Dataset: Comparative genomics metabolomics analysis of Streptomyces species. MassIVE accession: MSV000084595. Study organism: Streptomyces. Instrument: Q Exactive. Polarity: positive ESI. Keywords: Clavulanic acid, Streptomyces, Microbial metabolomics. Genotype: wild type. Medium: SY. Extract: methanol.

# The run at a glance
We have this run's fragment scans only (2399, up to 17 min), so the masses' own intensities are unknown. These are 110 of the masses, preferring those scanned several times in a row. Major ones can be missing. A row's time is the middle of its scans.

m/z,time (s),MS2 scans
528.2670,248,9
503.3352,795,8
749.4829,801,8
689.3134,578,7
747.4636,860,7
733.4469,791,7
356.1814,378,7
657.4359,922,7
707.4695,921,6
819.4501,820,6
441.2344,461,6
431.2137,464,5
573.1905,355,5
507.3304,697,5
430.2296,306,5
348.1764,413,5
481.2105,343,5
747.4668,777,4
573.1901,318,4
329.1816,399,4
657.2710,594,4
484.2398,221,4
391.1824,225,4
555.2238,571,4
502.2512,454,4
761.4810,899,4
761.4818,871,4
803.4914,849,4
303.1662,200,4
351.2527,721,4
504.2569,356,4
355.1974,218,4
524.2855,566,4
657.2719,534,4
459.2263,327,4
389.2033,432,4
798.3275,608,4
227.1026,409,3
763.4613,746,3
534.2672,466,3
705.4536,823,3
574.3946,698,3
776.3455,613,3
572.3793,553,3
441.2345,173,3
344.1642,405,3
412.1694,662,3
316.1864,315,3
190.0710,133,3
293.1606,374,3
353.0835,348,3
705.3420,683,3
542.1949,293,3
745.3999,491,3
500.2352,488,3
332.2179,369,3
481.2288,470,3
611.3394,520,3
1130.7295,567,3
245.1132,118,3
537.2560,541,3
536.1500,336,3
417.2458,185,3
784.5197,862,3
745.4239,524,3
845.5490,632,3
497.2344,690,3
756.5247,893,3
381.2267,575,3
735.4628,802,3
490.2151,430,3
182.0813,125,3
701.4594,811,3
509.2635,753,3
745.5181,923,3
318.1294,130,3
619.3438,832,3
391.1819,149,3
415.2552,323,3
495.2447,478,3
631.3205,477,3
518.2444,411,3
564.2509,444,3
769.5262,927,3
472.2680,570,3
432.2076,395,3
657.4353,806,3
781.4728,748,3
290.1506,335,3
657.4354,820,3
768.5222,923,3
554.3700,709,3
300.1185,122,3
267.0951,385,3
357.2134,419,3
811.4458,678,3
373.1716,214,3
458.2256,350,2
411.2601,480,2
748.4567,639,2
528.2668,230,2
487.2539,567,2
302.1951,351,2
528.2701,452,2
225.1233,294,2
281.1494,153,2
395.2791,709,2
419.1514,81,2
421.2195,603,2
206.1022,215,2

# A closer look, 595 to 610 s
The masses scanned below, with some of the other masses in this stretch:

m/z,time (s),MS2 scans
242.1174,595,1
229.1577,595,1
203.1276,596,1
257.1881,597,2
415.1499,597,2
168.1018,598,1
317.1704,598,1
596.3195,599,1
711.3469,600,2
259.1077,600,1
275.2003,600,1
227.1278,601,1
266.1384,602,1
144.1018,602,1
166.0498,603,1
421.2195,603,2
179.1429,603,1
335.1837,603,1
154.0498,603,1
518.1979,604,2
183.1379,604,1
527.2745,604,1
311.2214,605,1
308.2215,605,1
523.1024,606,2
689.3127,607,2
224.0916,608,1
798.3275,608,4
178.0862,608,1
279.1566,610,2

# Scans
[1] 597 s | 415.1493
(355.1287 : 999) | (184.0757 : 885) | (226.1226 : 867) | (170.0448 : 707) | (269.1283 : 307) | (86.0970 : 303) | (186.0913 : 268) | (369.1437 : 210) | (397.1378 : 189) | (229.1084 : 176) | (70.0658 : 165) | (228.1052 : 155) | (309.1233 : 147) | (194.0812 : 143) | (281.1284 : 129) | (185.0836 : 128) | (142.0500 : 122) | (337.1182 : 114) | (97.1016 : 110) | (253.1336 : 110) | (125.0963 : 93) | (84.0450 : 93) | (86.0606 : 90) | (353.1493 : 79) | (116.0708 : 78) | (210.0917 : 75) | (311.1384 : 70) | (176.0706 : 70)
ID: Mass differences fit CH2O2 to 369.1437, C2H4O2 to 355.1287. Candidate ion formulas, none certain: C21H23N2O7+, score 0.85. The first would be C21H22N2O7 as [M+H]+. If C21H23N2O7+: assigned ions: 355.1287 C19H19N2O5+, 353.1493 C20H21N2O4+, 337.1182 C19H17N2O4+, 309.1233 C18H17N2O3+, 281.1284 C17H17N2O2+, 269.1283 C16H17N2O2+, 253.1336 C16H17N2O+, 229.1084 C11H17O5+, 226.1226 C15H16NO+, 210.0917 C14H12NO+, 194.0812 C10H12NO3+, 186.0913 C12H12NO+, 184.0757 C12H10NO+, 176.0706 C10H10NO2+, 170.0448 C7H8NO4+, 142.0500 C6H8NO3+, 125.0963 C8H13O+, 116.0708 C5H10NO2+, 97.1016 C7H13+, 86.0970 C5H12N+, 86.0606 C4H8NO+, 84.0450 C4H6NO+, 70.0658 C4H8N+.

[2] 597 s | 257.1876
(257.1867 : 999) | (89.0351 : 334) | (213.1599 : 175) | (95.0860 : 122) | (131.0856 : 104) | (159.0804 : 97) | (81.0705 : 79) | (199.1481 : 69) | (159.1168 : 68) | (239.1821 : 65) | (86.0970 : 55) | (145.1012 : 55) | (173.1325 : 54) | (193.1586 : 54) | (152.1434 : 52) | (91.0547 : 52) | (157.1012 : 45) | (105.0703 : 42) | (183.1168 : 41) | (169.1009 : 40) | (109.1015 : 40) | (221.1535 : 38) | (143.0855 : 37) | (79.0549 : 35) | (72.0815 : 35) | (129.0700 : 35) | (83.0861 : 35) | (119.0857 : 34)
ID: Low-mass fragments fit 152.1434 C10H18N+, 119.0857 C9H11+, 109.1015 C8H13+, 105.0703 C8H9+, 95.0860 C7H11+, 91.0547 C7H7+, 86.0970 C5H12N+, 83.0861 C6H11+, 81.0705 C6H9+, 79.0549 C6H7+. Commonly read as 91.0547 (benzyl or tropylium), 86.0970 (leucine or isoleucine immonium), though other structures fit.

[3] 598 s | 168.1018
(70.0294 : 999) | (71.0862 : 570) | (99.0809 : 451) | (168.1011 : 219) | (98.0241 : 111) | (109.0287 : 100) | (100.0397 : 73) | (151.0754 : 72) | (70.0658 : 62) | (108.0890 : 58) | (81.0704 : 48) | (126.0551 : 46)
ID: C9H14NO2+; most likely C9H13NO2 as [M+H]+. No structure assigned. (p = 0.83).
Peaks:
- m/z 168.1011 precursor
- m/z 151.0754 C9H11O2+ (loss of NH3)
- m/z 126.0551 C6H8NO2+ (loss of C3H6)
- m/z 109.0287 C6H5O2+ (loss of C3H9N)
- m/z 100.0397 C4H6NO2+ (loss of C5H8)
- m/z 99.0809 C6H11O+ (loss of C3H3NO)
- m/z 98.0241 C4H4NO2+ (loss of C5H10)
- m/z 81.0704 C6H9+ (loss of C3H5NO2)
- m/z 71.0862 C5H11+ (loss of C4H3NO2)
- m/z 70.0658 C4H8N+ (loss of C5H6O2)
- m/z 70.0294 C3H4NO+ (loss of C6H10O)

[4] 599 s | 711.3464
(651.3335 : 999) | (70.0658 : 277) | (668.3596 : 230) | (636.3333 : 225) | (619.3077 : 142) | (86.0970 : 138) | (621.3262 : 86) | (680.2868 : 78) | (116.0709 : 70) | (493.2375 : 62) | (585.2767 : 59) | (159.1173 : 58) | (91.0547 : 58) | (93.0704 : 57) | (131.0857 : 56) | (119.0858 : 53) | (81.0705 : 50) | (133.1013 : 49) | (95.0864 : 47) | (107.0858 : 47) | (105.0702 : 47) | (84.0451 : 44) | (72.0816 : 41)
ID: Low-mass fragments fit 159.1173 C12H15+, 131.0857 C10H11+, 119.0858 C9H11+, 116.0709 C5H10NO2+, 93.0704 C7H9+, 91.0547 C7H7+, 86.0970 C5H12N+.

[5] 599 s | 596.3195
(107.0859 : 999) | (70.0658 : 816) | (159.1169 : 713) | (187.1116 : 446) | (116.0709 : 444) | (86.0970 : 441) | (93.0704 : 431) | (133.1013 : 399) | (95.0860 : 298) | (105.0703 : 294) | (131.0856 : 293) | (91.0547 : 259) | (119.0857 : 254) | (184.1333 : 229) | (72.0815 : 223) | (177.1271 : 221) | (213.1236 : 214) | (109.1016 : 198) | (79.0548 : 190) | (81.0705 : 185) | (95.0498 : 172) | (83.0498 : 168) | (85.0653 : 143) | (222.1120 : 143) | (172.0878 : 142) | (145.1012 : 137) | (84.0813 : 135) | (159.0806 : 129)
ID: Low-mass fragments fit 159.1169 C12H15+, 145.1012 C11H13+, 133.1013 C10H13+, 131.0856 C10H11+, 119.0857 C9H11+, 116.0709 C5H10NO2+, 109.1016 C8H13+, 107.0859 C8H11+, 105.0703 C8H9+, 95.0860 C7H11+, 95.0498 C6H7O+, 93.0704 C7H9+, 91.0547 C7H7+, 86.0970 C5H12N+, 85.0653 C5H9O+, 84.0813 C5H10N+, 79.0548 C6H7+. Commonly read as 91.0547 (benzyl or tropylium), 86.0970 (leucine or isoleucine immonium), though other structures fit.

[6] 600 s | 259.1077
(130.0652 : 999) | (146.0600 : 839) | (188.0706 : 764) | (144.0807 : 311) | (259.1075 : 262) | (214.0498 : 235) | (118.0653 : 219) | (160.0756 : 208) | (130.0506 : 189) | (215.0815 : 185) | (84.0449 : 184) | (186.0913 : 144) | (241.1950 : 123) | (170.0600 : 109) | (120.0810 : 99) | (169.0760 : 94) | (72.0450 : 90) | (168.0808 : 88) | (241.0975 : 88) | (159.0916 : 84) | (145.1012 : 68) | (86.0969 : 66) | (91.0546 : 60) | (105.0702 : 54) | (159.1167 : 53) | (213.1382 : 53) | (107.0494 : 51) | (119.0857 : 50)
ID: Composition C14H15N2O3+; not identified further. (p = 0.99).
Peaks:
- m/z 259.1075 precursor
- m/z 241.0975 C14H13N2O2+ (loss of H2O)
- m/z 215.0815 C12H11N2O2+ (loss of C2H4O)
- m/z 214.0498 C12H8NO3+ (loss of C2H7N)
- m/z 188.0706 C11H10NO2+ (loss of C3H5NO)
- m/z 186.0913 C12H12NO+ (loss of C2H3NO2)
- m/z 170.0600 C11H8NO+ (loss of C3H7NO2)
- m/z 169.0760 C11H9N2+ (loss of C3H6O3)
- m/z 168.0808 C12H10N+ (loss of C2H5NO3)
- m/z 160.0756 C10H10NO+ (loss of C4H5NO2)
- m/z 159.1167 C12H15+ (loss of C2N2O3)
- m/z 159.0916 C10H11N2+
- m/z 146.0600 C9H8NO+
- m/z 145.1012 C11H13+
- m/z 144.0807 C10H10N+
- m/z 130.0652 C9H8N+
- m/z 130.0506 C5H8NO3+
- m/z 120.0810 C8H10N+
- m/z 119.0857 C9H11+
- m/z 118.0653 C8H8N+
- m/z 107.0494 C7H7O+
- m/z 105.0702 C8H9+
- m/z 91.0546 C7H7+
- m/z 84.0449 C4H6NO+
- m/z 72.0450 C3H6NO+

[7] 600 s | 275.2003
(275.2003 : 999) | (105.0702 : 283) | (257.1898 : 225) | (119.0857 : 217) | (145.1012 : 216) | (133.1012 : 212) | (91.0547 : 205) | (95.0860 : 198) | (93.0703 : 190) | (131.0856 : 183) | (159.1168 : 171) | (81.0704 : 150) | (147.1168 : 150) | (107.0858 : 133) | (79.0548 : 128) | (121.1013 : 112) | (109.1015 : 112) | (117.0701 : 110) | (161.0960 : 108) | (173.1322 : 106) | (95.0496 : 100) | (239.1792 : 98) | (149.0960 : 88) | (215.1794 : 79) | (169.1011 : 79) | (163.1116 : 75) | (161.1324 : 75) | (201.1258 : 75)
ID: Level 4: C18H27O2+.
Peaks:
- m/z 275.2003 precursor
- m/z 257.1898 C18H25O+ (loss of H2O)
- m/z 239.1792 C18H23+ (loss of 2 H2O)
- m/z 215.1794 C16H23+ (loss of C2H4O2)
- m/z 173.1322 C13H17+
- m/z 163.1116 C11H15O+
- m/z 161.1324 C12H17+
- m/z 161.0960 C11H13O+
- m/z 159.1168 C12H15+
- m/z 149.0960 C10H13O+
- m/z 147.1168 C11H15+
- m/z 145.1012 C11H13+
- m/z 133.1012 C10H13+
- m/z 131.0856 C10H11+
- m/z 121.1013 C9H13+
- m/z 119.0857 C9H11+
- m/z 117.0701 C9H9+
- m/z 109.1015 C8H13+
- m/z 107.0858 C8H11+
- m/z 105.0702 C8H9+
- m/z 95.0860 C7H11+
- m/z 95.0496 C6H7O+
- m/z 93.0703 C7H9+
- m/z 91.0547 C7H7+
- m/z 81.0704 C6H9+
- m/z 79.0548 C6H7+

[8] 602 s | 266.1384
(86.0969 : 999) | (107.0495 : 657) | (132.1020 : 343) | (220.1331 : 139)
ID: Composition C14H20NO4+; not identified further. (p = 1.00).
Peaks:
- m/z 220.1331 C13H18NO2+ (loss of CH2O2)
- m/z 132.1020 C6H14NO2+
- m/z 107.0495 C7H7O+
- m/z 86.0969 C5H12N+

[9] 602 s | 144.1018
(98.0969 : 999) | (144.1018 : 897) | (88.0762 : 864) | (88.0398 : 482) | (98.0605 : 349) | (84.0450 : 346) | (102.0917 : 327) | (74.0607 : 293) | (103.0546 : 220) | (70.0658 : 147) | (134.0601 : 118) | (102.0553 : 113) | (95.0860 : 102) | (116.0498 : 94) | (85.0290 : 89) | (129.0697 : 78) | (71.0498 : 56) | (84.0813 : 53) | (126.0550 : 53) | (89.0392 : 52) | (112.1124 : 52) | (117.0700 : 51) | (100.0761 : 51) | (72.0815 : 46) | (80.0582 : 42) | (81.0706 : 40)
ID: Composition C7H14NO2+; not identified further. (p = 1.00).
Peaks:
- m/z 144.1018 precursor
- m/z 102.0917 C5H12NO+ (loss of C2H2O)
- m/z 102.0553 C4H8NO2+ (loss of C3H6)
- m/z 100.0761 C5H10NO+ (loss of C2H4O)
- m/z 98.0969 C6H12N+ (loss of CH2O2)
- m/z 98.0605 C5H8NO+ (loss of C2H6O)
- m/z 88.0762 C4H10NO+ (loss of C3H4O)
- m/z 88.0398 C3H6NO2+ (loss of C4H8)
- m/z 85.0290 C4H5O2+ (loss of C3H9N)
- m/z 84.0813 C5H10N+ (loss of C2H4O2)
- m/z 84.0450 C4H6NO+ (loss of C3H8O)
- m/z 81.0706 C6H9+ (loss of CH5NO2)
- m/z 74.0607 C3H8NO+ (loss of C4H6O)
- m/z 72.0815 C4H10N+ (loss of C3H4O2)
- m/z 71.0498 C4H7O+ (loss of C3H7NO)
- m/z 70.0658 C4H8N+ (loss of C3H6O2)

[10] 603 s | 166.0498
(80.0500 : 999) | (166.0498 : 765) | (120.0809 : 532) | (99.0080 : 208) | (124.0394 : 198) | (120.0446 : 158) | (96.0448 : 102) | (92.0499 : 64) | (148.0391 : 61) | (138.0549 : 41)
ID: Composition C8H8NO3+; not identified further. (p = 1.00).
Peaks:
- m/z 166.0498 precursor
- m/z 148.0391 C8H6NO2+ (loss of H2O)
- m/z 138.0549 C7H8NO2+ (loss of CO)
- m/z 124.0394 C6H6NO2+ (loss of C2H2O)
- m/z 120.0446 C7H6NO+ (loss of CH2O2)
- m/z 99.0080 C4H3O3+ (loss of C4H5N)
- m/z 96.0448 C5H6NO+ (loss of C3H2O2)
- m/z 92.0499 C6H6N+ (loss of C2H2O3)
- m/z 80.0500 C5H6N+ (loss of C3H2O3)
Candidates for C8H9NO4 [M+H-H2O]+, with the chance of each:
- 0.34 2-pyrrol-1-ylbutanedioic acid, O=C(O)CC(C(=O)O)n1cccc1
- 0.66 something else

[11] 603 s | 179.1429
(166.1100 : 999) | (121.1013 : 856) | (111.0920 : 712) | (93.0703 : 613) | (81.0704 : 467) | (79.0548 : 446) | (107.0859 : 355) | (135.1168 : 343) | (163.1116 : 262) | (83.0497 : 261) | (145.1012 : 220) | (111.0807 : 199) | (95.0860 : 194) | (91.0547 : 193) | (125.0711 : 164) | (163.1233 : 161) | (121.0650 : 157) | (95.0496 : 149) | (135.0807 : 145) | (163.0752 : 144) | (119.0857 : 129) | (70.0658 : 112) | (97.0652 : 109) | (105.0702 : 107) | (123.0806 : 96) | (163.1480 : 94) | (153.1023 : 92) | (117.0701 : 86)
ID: Mass differences fit C5H8 to 111.0807. Low-mass fragments fit 163.1480 C12H19+, 163.1233 C10H15N2+, 163.1116 C11H15O+, 135.1168 C10H15+, 135.0807 C9H11O+, 123.0806 C8H11O+, 121.1013 C9H13+, 121.0650 C8H9O+, 119.0857 C9H11+, 111.0920 C6H11N2+, 111.0807 C7H11O+, 107.0859 C8H11+, 105.0702 C8H9+, 97.0652 C6H9O+, 95.0860 C7H11+, 95.0496 C6H7O+, 93.0703 C7H9+, 91.0547 C7H7+, 83.0497 C5H7O+, 81.0704 C6H9+, 79.0548 C6H7+. Commonly read as 91.0547 (benzyl or tropylium), though other structures fit.

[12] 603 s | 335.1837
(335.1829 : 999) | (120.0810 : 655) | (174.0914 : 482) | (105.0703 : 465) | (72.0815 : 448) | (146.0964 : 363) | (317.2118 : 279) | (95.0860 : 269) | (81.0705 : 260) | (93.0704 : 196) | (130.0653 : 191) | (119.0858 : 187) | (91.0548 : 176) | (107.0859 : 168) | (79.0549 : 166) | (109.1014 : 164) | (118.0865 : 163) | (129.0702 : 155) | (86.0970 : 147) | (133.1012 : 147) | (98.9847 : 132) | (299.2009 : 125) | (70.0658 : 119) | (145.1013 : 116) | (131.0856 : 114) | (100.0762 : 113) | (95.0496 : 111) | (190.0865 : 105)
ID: Low-mass fragments fit 146.0964 C10H12N+, 145.1013 C11H13+, 133.1012 C10H13+, 131.0856 C10H11+, 130.0653 C9H8N+, 129.0702 C10H9+, 120.0810 C8H10N+, 119.0858 C9H11+, 118.0865 C5H12NO2+, 109.1014 C8H13+, 107.0859 C8H11+, 105.0703 C8H9+, 100.0762 C5H10NO+, 95.0860 C7H11+, 95.0496 C6H7O+, 93.0704 C7H9+, 91.0548 C7H7+, 86.0970 C5H12N+, 81.0705 C6H9+. Commonly read as 130.0653 (indole methylene), 120.0810 (phenylalanine immonium), 91.0548 (benzyl or tropylium), though other structures fit.

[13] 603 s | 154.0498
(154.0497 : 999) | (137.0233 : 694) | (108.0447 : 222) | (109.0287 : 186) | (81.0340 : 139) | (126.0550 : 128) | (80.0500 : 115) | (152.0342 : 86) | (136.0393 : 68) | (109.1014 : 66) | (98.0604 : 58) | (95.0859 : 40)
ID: Composition C7H8NO3+; not identified further. (p = 1.00).
Peaks:
- m/z 154.0497 precursor
- m/z 137.0233 C7H5O3+ (loss of NH3)
- m/z 136.0393 C7H6NO2+ (loss of H2O)
- m/z 126.0550 C6H8NO2+ (loss of CO)
- m/z 109.0287 C6H5O2+ (loss of CH3NO)
- m/z 108.0447 C6H6NO+ (loss of CH2O2)
- m/z 98.0604 C5H8NO+ (loss of C2O2)
- m/z 81.0340 C5H5O+ (loss of C2H3NO2)
- m/z 80.0500 C5H6N+ (loss of C2H2O3)

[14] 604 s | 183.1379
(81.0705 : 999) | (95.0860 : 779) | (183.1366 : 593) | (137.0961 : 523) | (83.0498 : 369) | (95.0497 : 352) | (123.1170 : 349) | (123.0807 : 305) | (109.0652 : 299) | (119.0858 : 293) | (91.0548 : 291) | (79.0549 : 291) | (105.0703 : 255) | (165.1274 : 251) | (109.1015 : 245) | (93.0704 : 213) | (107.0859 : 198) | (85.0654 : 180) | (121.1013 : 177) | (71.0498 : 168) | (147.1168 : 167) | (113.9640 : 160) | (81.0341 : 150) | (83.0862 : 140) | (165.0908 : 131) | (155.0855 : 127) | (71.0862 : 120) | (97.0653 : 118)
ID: Composition C11H19O2+; not identified further. (p = 1.00).
Peaks:
- m/z 183.1366 precursor
- m/z 165.1274 C11H17O+ (loss of H2O)
- m/z 147.1168 C11H15+ (loss of 2 H2O)
- m/z 137.0961 C9H13O+ (loss of C2H6O)
- m/z 123.1170 C9H15+ (loss of C2H4O2)
- m/z 123.0807 C8H11O+ (loss of C3H8O)
- m/z 121.1013 C9H13+ (loss of C2H6O2)
- m/z 119.0858 C9H11+
- m/z 109.1015 C8H13+ (loss of C3H6O2)
- m/z 109.0652 C7H9O+ (loss of C4H10O)
- m/z 107.0859 C8H11+ (loss of C3H8O2)
- m/z 105.0703 C8H9+
- m/z 97.0653 C6H9O+ (loss of C5H10O)
- m/z 95.0860 C7H11+ (loss of C4H8O2)
- m/z 95.0497 C6H7O+ (loss of C5H12O)
- m/z 93.0704 C7H9+ (loss of C4H10O2)
- m/z 91.0548 C7H7+
- m/z 85.0654 C5H9O+ (loss of C6H10O)
- m/z 83.0862 C6H11+
- m/z 83.0498 C5H7O+
- m/z 81.0705 C6H9+
- m/z 81.0341 C5H5O+
- m/z 79.0549 C6H7+
- m/z 71.0862 C5H11+
- m/z 71.0498 C4H7O+

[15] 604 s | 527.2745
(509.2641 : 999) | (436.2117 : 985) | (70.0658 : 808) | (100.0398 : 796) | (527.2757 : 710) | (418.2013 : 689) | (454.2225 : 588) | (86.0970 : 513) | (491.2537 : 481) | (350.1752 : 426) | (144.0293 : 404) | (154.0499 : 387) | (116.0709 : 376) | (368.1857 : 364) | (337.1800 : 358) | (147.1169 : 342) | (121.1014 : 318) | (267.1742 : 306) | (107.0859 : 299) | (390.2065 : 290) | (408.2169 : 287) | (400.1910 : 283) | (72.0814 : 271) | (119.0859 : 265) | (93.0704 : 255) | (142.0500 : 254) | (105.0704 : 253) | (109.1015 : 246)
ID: C29H39N2O7+; most likely C29H38N2O7 as [M+H]+. No structure assigned. (p = 0.86).
Peaks:
- m/z 527.2757 precursor
- m/z 509.2641 C29H37N2O6+ (loss of H2O)
- m/z 491.2537 C29H35N2O5+ (loss of 2 H2O)
- m/z 454.2225 C26H32NO6+ (loss of C3H7NO)
- m/z 436.2117 C26H30NO5+ (loss of C3H9NO2)
- m/z 418.2013 C26H28NO4+
- m/z 408.2169 C25H30NO4+
- m/z 400.1910 C26H26NO3+
- m/z 390.2065 C25H28NO3+
- m/z 368.1857 C22H26NO4+
- m/z 350.1752 C22H24NO3+
- m/z 337.1800 C22H25O3+
- m/z 267.1742 C19H23O+
- m/z 154.0499 C7H8NO3+
- m/z 147.1169 C11H15+
- m/z 144.0293 C5H6NO4+
- m/z 142.0500 C6H8NO3+
- m/z 121.1014 C9H13+
- m/z 119.0859 C9H11+
- m/z 116.0709 C5H10NO2+
- m/z 109.1015 C8H13+
- m/z 107.0859 C8H11+
- m/z 105.0704 C8H9+
- m/z 100.0398 C4H6NO2+
- m/z 93.0704 C7H9+
- m/z 86.0970 C5H12N+
- m/z 72.0814 C4H10N+
- m/z 70.0658 C4H8N+
Candidates for C29H38N2O7 [M+H]+, with the chance of each:
- 0.10 10-epi-hydroxymaltophilin, CCC1CC2CC3C4CC=CC(=O)NCCC(O)C5NC(=O)C(=C(O)C=CC4CC(=O)C3C2(O)C1C)C5=O
- 0.90 something else

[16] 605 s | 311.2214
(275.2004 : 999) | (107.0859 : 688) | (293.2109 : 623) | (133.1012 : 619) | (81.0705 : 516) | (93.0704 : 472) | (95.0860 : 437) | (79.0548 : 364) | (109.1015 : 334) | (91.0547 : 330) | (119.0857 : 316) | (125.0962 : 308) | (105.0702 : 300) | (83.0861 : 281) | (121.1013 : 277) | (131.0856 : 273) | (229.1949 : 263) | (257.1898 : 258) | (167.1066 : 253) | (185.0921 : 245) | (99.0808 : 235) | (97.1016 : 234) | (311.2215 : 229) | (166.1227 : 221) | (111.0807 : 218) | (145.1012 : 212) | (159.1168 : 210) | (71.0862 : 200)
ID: Composition C18H31O4+; not identified further. (p = 1.00).
Peaks:
- m/z 311.2215 precursor
- m/z 293.2109 C18H29O3+ (loss of H2O)
- m/z 275.2004 C18H27O2+ (loss of 2 H2O)
- m/z 257.1898 C18H25O+ (loss of 3 H2O)
- m/z 229.1949 C17H25+
- m/z 167.1066 C10H15O2+
- m/z 159.1168 C12H15+
- m/z 145.1012 C11H13+
- m/z 133.1012 C10H13+
- m/z 131.0856 C10H11+
- m/z 125.0962 C8H13O+
- m/z 121.1013 C9H13+
- m/z 119.0857 C9H11+
- m/z 111.0807 C7H11O+
- m/z 109.1015 C8H13+
- m/z 107.0859 C8H11+
- m/z 105.0702 C8H9+
- m/z 99.0808 C6H11O+
- m/z 97.1016 C7H13+
- m/z 95.0860 C7H11+
- m/z 93.0704 C7H9+
- m/z 91.0547 C7H7+
- m/z 83.0861 C6H11+
- m/z 81.0705 C6H9+
- m/z 79.0548 C6H7+
- m/z 71.0862 C5H11+

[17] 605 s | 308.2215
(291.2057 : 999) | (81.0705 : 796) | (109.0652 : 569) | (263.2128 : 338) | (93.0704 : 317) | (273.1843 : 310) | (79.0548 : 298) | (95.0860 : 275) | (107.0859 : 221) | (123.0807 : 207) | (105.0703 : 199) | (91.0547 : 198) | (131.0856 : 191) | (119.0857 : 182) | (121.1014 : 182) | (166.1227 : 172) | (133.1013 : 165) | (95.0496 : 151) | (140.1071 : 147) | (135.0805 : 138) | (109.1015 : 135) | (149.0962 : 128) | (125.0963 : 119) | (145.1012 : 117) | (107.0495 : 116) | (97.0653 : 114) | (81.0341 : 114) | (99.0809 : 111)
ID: Tentative composition C18H30NO3+. This ion alone may not settle the call. (p = 0.72).
Peaks:
- m/z 166.1227 C10H16NO+
- m/z 149.0962 C10H13O+
- m/z 145.1012 C11H13+
- m/z 140.1071 C8H14NO+
- m/z 135.0805 C9H11O+
- m/z 133.1013 C10H13+
- m/z 131.0856 C10H11+
- m/z 125.0963 C8H13O+
- m/z 123.0807 C8H11O+
- m/z 121.1014 C9H13+
- m/z 119.0857 C9H11+
- m/z 109.1015 C8H13+
- m/z 109.0652 C7H9O+
- m/z 107.0859 C8H11+
- m/z 107.0495 C7H7O+
- m/z 105.0703 C8H9+
- m/z 99.0809 C6H11O+
- m/z 97.0653 C6H9O+
- m/z 95.0860 C7H11+
- m/z 95.0496 C6H7O+
- m/z 93.0704 C7H9+
- m/z 91.0547 C7H7+
- m/z 81.0705 C6H9+
- m/z 81.0341 C5H5O+
- m/z 79.0548 C6H7+

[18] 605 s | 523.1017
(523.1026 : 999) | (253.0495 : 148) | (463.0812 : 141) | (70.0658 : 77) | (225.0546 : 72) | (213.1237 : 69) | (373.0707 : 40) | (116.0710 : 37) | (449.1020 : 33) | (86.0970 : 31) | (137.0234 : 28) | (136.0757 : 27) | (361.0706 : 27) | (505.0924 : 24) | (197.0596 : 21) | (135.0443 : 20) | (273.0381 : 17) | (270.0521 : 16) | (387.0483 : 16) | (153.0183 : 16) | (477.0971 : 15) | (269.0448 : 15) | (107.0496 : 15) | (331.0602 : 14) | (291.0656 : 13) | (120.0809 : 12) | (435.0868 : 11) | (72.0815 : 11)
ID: Mass differences fit H2O to 505.0924, CH2O2 to 477.0971, C2H4O2 to 463.0812, C2H2O3 to 449.1020. Low-mass fragments fit 136.0757 C8H10NO+, 120.0809 C8H10N+, 116.0710 C5H10NO2+, 107.0496 C7H7O+, 86.0970 C5H12N+. Commonly read as 136.0757 (tyrosine immonium), 86.0970 (leucine or isoleucine immonium), though other structures fit.

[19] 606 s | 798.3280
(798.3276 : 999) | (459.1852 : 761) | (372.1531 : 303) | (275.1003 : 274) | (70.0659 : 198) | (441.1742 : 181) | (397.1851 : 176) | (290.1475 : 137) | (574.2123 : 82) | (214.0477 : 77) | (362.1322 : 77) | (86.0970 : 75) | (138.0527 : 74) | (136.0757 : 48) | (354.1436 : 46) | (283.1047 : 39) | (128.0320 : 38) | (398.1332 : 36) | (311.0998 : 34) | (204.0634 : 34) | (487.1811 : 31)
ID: C35H49N7NaO13+; most likely C35H49N7O13 as [M+Na]+. No structure assigned. This ion alone may not settle the call. (p = 0.87).
Peaks:
- m/z 798.3276 precursor
- m/z 311.0998 C12H15N4O6+
- m/z 290.1475 C13H21N3NaO3+
- m/z 283.1047 C11H15N4O5+
- m/z 275.1003 C12H16N2NaO4+
- m/z 136.0757 C8H10NO+
- m/z 86.0970 C5H12N+
- m/z 70.0659 C4H8N+

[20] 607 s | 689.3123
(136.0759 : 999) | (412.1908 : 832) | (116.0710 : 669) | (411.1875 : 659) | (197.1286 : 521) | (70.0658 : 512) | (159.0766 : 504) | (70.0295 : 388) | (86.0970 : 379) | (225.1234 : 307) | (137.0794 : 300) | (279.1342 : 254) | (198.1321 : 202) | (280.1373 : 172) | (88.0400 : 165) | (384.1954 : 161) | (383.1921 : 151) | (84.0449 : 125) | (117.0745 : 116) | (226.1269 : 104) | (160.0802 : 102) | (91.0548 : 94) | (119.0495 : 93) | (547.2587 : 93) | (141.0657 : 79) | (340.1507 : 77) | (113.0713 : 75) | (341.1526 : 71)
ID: C32H45N6O11+; most likely C32H44N6O11 as [M+H]+. No structure assigned. (p = 0.96). Class: Polypeptides.
Peaks:
- m/z 340.1507 C15H22N3O6+
- m/z 279.1342 C14H19N2O4+
- m/z 225.1234 C11H17N2O3+
- m/z 197.1286 C10H17N2O2+
- m/z 159.0766 C6H11N2O3+
- m/z 141.0657 C6H9N2O2+
- m/z 136.0759 C8H10NO+
- m/z 119.0495 C8H7O+
- m/z 116.0710 C5H10NO2+
- m/z 113.0713 C5H9N2O+
- m/z 91.0548 C7H7+
- m/z 88.0400 C3H6NO2+
- m/z 86.0970 C5H12N+
- m/z 84.0449 C4H6NO+
- m/z 70.0658 C4H8N+
- m/z 70.0295 C3H4NO+

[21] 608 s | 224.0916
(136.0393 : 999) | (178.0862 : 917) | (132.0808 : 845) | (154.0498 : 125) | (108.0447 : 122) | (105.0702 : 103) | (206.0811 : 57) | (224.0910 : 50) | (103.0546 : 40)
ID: C11H14NO4+; most likely C11H13NO4 as [M+H]+. No structure assigned. (p = 0.93).
Peaks:
- m/z 224.0910 precursor
- m/z 206.0811 C11H12NO3+ (loss of H2O)
- m/z 178.0862 C10H12NO2+ (loss of CH2O2)
- m/z 154.0498 C7H8NO3+ (loss of C4H6O)
- m/z 136.0393 C7H6NO2+ (loss of C4H8O2)
- m/z 132.0808 C9H10N+ (loss of C2H4O4)
- m/z 108.0447 C6H6NO+
- m/z 105.0702 C8H9+
- m/z 103.0546 C8H7+
Candidates for C11H13NO4 [M+H]+, with the chance of each:
- 0.36 2-(carboxymethylamino)-3-phenylpropanoic acid, O=C(O)CNC(Cc1ccccc1)C(=O)O
- 0.64 something else

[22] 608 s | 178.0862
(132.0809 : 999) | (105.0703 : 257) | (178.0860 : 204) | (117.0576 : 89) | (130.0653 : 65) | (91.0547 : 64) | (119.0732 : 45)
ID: Composition C10H12NO2+; not identified further. (p = 1.00).
Peaks:
- m/z 178.0860 precursor
- m/z 132.0809 C9H10N+ (loss of CH2O2)
- m/z 130.0653 C9H8N+ (loss of CH4O2)
- m/z 105.0703 C8H9+ (loss of C2H3NO2)
- m/z 91.0547 C7H7+ (loss of C3H5NO2)

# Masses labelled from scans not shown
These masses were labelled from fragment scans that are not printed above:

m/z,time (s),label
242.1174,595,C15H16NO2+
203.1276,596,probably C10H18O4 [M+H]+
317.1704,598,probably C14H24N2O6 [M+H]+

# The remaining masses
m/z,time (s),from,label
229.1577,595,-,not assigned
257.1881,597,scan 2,not assigned
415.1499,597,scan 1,not assigned
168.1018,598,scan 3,probably C9H13NO2 [M+H]+
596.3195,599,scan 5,not assigned
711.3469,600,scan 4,not assigned
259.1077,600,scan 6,C14H15N2O3+
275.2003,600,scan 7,C18H27O2+
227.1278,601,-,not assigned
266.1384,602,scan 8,C14H20NO4+
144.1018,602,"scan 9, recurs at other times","C7H14NO2+ (perhaps background, or a peak's tail)"
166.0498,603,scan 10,C8H8NO3+
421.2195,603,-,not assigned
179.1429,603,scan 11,not assigned
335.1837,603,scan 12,not assigned
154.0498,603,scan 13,C7H8NO3+
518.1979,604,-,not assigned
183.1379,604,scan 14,C11H19O2+
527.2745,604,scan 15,probably C29H38N2O7 [M+H]+
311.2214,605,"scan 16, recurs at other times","C18H31O4+ (perhaps background, or a peak's tail)"
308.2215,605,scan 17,tentatively C18H30NO3+
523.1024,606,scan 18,not assigned
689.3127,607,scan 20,probably C32H44N6O11 [M+H]+
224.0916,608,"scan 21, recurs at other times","probably C11H13NO4 [M+H]+ (perhaps background, or a peak's tail)"
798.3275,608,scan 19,probably C35H49N7O13 [M+Na]+
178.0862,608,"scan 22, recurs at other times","C10H12NO2+ (perhaps background, or a peak's tail)"
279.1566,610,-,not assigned